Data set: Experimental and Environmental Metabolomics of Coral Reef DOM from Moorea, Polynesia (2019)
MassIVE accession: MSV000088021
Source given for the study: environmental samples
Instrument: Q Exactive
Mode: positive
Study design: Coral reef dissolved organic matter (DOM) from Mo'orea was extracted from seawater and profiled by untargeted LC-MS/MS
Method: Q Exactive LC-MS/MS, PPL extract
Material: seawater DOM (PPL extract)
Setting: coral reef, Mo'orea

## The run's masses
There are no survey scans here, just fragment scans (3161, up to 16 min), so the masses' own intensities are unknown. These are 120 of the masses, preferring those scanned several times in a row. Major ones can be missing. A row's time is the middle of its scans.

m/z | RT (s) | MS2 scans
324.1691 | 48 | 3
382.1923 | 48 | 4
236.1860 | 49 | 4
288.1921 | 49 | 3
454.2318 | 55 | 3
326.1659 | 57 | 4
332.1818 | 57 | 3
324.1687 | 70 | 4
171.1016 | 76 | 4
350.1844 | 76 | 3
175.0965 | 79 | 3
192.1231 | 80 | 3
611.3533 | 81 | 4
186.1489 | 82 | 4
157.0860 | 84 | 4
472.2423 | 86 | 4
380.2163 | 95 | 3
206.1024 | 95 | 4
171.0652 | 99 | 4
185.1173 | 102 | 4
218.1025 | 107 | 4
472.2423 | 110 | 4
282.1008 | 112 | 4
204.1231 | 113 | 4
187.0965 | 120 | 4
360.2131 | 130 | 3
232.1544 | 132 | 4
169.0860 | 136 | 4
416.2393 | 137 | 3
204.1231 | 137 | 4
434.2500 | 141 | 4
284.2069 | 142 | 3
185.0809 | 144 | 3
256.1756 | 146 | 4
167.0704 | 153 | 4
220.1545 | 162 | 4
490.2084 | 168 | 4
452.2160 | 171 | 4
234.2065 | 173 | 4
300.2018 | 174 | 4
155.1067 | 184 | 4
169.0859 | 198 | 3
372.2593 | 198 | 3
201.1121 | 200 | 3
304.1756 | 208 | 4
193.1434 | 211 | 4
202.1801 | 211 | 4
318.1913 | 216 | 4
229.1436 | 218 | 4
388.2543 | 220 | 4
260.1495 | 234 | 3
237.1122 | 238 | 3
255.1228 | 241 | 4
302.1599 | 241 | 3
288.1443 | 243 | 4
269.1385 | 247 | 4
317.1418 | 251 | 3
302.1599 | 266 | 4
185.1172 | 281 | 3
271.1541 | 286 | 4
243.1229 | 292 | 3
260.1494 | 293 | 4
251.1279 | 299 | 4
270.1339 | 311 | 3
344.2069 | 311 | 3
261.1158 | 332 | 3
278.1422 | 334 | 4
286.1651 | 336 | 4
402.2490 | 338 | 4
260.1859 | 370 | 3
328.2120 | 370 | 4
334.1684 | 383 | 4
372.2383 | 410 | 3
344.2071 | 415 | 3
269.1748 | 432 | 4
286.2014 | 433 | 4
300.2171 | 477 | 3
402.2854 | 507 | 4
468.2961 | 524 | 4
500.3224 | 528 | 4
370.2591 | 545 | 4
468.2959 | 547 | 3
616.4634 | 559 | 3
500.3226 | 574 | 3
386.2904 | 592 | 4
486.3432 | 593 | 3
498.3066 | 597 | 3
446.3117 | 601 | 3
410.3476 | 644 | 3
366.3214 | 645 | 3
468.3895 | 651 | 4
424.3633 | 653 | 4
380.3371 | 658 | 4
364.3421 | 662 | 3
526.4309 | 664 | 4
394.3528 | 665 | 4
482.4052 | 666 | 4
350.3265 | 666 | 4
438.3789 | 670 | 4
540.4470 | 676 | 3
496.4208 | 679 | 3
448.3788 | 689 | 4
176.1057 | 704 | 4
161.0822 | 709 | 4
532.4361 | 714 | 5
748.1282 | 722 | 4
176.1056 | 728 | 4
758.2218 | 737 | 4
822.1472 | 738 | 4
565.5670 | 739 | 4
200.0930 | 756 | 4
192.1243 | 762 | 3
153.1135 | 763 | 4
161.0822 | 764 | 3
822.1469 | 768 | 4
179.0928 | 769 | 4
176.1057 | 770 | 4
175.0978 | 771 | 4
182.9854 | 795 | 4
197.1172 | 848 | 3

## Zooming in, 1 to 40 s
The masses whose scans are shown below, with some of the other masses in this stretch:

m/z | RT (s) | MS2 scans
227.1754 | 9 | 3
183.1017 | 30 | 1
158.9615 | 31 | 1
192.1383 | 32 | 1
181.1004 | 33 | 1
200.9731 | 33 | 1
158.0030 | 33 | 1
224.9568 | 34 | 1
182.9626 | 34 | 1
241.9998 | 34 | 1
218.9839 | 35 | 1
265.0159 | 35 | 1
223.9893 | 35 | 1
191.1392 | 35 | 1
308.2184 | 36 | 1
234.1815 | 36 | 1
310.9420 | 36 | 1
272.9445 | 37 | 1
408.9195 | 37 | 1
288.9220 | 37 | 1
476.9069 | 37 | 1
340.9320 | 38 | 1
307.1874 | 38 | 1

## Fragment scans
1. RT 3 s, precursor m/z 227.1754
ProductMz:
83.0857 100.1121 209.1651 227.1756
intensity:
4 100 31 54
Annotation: Composition C12H23N2O2+; not identified further. Estimated probability 1.00.
Annotated peaks: 83.0857 = C6H11+; 100.1121 = C6H14N+; 209.1651 = C12H21N2O+ (H2O lost); 227.1756 = C12H23N2O2+ precursor

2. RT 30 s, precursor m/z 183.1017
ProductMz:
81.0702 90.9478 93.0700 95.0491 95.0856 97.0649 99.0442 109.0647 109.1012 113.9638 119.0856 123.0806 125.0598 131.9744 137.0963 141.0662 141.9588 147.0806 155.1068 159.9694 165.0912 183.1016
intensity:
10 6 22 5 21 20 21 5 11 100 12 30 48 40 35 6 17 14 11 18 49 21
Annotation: C10H15O3+; most likely C10H14O3 as [M+H]+. No structure assigned. Estimated probability 0.78.
Annotated peaks: 81.0702 = C6H9+; 93.0700 = C7H9+ (C3H6O3 lost); 95.0491 = C6H7O+ (C4H8O2 lost); 95.0856 = C7H11+ (C3H4O3 lost); 97.0649 = C6H9O+ (C4H6O2 lost); 99.0442 = C5H7O2+ (C5H8O lost); 109.0647 = C7H9O+ (C3H6O2 lost); 109.1012 = C8H13+ (C2H2O3 lost); 119.0856 = C9H11+ (CH2O2 + H2O lost); 125.0598 = C7H9O2+ (C3H6O lost); 137.0963 = C9H13O+ (CH2O2 lost); 147.0806 = C10H11O+ (2 H2O lost); 155.1068 = C9H15O2+ (CO lost); 165.0912 = C10H13O2+ (H2O lost); 183.1016 = C10H15O3+ precursor

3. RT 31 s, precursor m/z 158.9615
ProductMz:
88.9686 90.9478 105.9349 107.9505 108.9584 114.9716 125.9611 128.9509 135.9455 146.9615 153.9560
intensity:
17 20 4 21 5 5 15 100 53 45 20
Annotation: Likely salt cluster ion. Estimated probability 0.80.

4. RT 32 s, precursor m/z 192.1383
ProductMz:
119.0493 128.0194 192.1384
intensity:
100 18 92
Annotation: Composition C12H18NO+; not identified further. Estimated probability 1.00. Class: Benzene and substituted derivatives.
Annotated peaks: 119.0493 = C8H7O+ (C4H11N lost); 192.1384 = C12H18NO+ precursor

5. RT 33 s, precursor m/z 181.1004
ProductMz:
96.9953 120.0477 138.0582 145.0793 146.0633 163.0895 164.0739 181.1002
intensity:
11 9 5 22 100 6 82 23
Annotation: C6H17N2O2S+; most likely C6H16N2O2S as [M+H]+. No structure assigned. Estimated probability 0.77.
Annotated peaks: 120.0477 = C4H10NOS+ (C2H7NO lost); 138.0582 = C4H12NO2S+ (C2H5N lost); 145.0793 = C6H13N2S+ (2 H2O lost); 146.0633 = C6H12NOS+ (H2O + NH3 lost); 163.0895 = C6H15N2OS+ (H2O lost); 164.0739 = C6H14NO2S+ (NH3 lost); 181.1002 = C6H17N2O2S+ precursor

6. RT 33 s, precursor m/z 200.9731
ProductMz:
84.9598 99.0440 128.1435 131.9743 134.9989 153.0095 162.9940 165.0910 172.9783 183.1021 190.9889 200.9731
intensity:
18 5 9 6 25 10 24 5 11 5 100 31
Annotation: Reads as calcium adduct ion (CaC8H3NO3+). Estimated probability 0.93.

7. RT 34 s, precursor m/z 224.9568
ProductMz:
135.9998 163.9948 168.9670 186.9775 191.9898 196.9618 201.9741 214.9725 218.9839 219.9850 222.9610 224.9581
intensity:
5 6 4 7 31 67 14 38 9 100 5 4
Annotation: Likely inorganic or metal-containing ion. Estimated probability 0.80.

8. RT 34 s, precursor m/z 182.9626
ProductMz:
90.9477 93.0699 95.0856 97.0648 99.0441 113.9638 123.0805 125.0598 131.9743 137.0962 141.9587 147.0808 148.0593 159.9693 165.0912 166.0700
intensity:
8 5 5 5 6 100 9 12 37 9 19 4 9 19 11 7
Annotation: Likely inorganic or metal-containing ion. This scan alone may not settle the call. Estimated probability 0.78.

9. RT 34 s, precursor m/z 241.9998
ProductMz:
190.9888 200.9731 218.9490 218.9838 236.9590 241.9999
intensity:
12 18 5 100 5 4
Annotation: Likely inorganic or metal-containing ion. Estimated probability 0.80.

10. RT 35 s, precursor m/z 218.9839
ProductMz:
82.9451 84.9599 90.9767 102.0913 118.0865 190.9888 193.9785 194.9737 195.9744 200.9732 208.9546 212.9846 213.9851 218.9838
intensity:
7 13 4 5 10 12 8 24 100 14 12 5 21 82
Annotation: Likely inorganic or metal-containing ion. Estimated probability 0.80.

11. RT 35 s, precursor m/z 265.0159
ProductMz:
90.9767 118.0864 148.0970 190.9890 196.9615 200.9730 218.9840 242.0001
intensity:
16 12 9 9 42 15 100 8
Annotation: Likely metal adduct ion. Estimated probability 0.66.

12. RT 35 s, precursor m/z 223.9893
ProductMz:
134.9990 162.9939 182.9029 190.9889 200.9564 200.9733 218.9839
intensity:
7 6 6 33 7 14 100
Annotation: Likely metal adduct ion. Estimated probability 0.58.

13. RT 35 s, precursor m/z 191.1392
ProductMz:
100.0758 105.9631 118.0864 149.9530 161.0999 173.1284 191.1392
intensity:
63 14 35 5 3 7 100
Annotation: C8H19N2O3+; most likely C8H18N2O3 as [M+H]+. No structure assigned. Estimated probability 0.90.
Annotated peaks: 100.0758 = C5H10NO+ (C3H9NO2 lost); 118.0864 = C5H12NO2+ (C3H7NO lost); 173.1284 = C8H17N2O2+ (H2O lost); 191.1392 = C8H19N2O3+ precursor

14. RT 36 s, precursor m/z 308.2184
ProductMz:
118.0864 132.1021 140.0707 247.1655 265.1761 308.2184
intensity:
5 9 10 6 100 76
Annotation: Low-mass fragments fit 132.1021 C6H14NO2+, 118.0864 C5H12NO2+. No formula scored well. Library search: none.

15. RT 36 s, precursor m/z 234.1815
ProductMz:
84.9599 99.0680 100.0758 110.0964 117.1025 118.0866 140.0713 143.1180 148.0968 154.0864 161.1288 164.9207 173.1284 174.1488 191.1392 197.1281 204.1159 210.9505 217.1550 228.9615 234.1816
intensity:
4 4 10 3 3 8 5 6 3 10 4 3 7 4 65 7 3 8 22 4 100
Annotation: Composition C10H24N3O3+; not identified further. Estimated probability 0.92.
Annotated peaks: 100.0758 = C5H10NO+; 110.0964 = C7H12N+; 117.1025 = C5H13N2O+; 118.0866 = C5H12NO2+; 143.1180 = C7H15N2O+ (C3H9NO2 lost); 148.0968 = C6H14NO3+ (C4H10N2 lost); 161.1288 = C7H17N2O2+ (C3H7NO lost); 173.1284 = C8H17N2O2+ (C2H7NO lost); 174.1488 = C9H20NO2+ (CH4N2O lost); 191.1392 = C8H19N2O3+ (C2H5N lost); 217.1550 = C10H21N2O3+ (NH3 lost); 234.1816 = C10H24N3O3+ precursor

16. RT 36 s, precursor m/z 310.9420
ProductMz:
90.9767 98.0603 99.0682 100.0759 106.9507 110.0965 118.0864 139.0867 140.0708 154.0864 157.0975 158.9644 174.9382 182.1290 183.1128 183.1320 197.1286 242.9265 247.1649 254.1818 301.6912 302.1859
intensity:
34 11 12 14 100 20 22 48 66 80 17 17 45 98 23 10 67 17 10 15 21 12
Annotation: Likely inorganic or metal-containing ion. This scan alone may not settle the call. Estimated probability 0.78.

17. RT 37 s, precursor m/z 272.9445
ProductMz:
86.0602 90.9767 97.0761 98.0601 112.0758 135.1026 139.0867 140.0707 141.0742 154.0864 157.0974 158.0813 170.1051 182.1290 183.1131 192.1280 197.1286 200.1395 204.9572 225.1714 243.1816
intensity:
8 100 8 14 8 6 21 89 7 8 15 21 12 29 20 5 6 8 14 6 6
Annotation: Likely inorganic or metal-containing ion. This scan alone may not settle the call. Estimated probability 0.78.

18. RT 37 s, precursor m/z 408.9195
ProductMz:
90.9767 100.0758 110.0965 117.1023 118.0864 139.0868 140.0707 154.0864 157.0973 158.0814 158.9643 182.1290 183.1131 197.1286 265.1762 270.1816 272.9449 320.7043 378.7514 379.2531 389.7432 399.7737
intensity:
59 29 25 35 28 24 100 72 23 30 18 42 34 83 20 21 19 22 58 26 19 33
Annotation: Likely inorganic or metal-containing ion. This scan alone may not settle the call. Estimated probability 0.78.

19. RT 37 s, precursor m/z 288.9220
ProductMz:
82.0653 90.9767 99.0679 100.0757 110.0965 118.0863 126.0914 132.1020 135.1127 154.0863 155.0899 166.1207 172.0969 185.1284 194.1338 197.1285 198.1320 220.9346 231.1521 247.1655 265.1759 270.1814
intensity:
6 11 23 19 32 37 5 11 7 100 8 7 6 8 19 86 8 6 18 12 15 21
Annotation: Likely inorganic or metal-containing ion. This scan alone may not settle the call. Estimated probability 0.78.

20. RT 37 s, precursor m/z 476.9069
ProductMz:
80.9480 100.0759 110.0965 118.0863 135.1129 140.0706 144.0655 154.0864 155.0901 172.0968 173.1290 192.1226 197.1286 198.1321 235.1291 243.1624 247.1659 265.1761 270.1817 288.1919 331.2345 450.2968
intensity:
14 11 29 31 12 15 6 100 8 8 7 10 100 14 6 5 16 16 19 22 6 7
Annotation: Likely inorganic or metal-containing ion. This scan alone may not settle the call. Estimated probability 0.78.

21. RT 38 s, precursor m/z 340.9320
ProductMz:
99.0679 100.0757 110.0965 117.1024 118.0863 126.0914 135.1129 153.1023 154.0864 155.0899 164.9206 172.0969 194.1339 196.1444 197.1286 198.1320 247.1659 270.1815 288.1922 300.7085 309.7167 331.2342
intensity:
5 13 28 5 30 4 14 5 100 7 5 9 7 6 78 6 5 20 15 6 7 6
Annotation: Likely inorganic or metal-containing ion. This scan alone may not settle the call. Estimated probability 0.78.

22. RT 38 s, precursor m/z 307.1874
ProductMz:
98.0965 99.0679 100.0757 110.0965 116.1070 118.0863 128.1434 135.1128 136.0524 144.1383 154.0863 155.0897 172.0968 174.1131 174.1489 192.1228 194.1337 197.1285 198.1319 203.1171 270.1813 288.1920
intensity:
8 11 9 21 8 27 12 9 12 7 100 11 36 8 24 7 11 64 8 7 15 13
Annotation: Low-mass fragments fit 174.1489 C9H20NO2+, 174.1131 C8H16NO3+, 172.0968 C8H14NO3+, 144.1383 C8H18NO+, 135.1128 C5H15N2O2+, 128.1434 C8H18N+, 118.0863 C5H12NO2+, 116.1070 C6H14NO+, 110.0965 C7H12N+, 100.0757 C5H10NO+, 98.0965 C6H12N+. No formula scored well. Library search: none.

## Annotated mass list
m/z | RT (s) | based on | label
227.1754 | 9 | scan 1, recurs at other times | C12H23N2O2+ (perhaps background, or a peak's tail)
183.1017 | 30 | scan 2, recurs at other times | probably C10H14O3 [M+H]+ (perhaps background, or a peak's tail)
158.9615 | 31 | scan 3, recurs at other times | probably a salt cluster ion (perhaps background, or a peak's tail)
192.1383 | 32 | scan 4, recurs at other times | C12H18NO+ (perhaps background, or a peak's tail)
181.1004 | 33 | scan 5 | probably C6H16N2O2S [M+H]+
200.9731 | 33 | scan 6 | probably a calcium adduct ion
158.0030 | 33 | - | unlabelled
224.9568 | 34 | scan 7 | probably an inorganic or metal-containing ion
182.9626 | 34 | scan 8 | probably an inorganic or metal-containing ion
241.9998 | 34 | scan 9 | probably an inorganic or metal-containing ion
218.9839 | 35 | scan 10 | probably an inorganic or metal-containing ion
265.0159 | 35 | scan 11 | probably a metal adduct ion
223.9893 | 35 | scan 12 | probably a metal adduct ion
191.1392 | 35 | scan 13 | probably C8H18N2O3 [M+H]+
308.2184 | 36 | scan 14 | unlabelled
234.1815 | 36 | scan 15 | C10H24N3O3+
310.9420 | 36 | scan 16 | probably an inorganic or metal-containing ion
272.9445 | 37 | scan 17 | probably an inorganic or metal-containing ion
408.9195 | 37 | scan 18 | probably an inorganic or metal-containing ion
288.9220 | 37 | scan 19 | probably an inorganic or metal-containing ion
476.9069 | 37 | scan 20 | probably an inorganic or metal-containing ion
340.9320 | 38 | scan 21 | probably an inorganic or metal-containing ion
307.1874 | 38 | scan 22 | unlabelled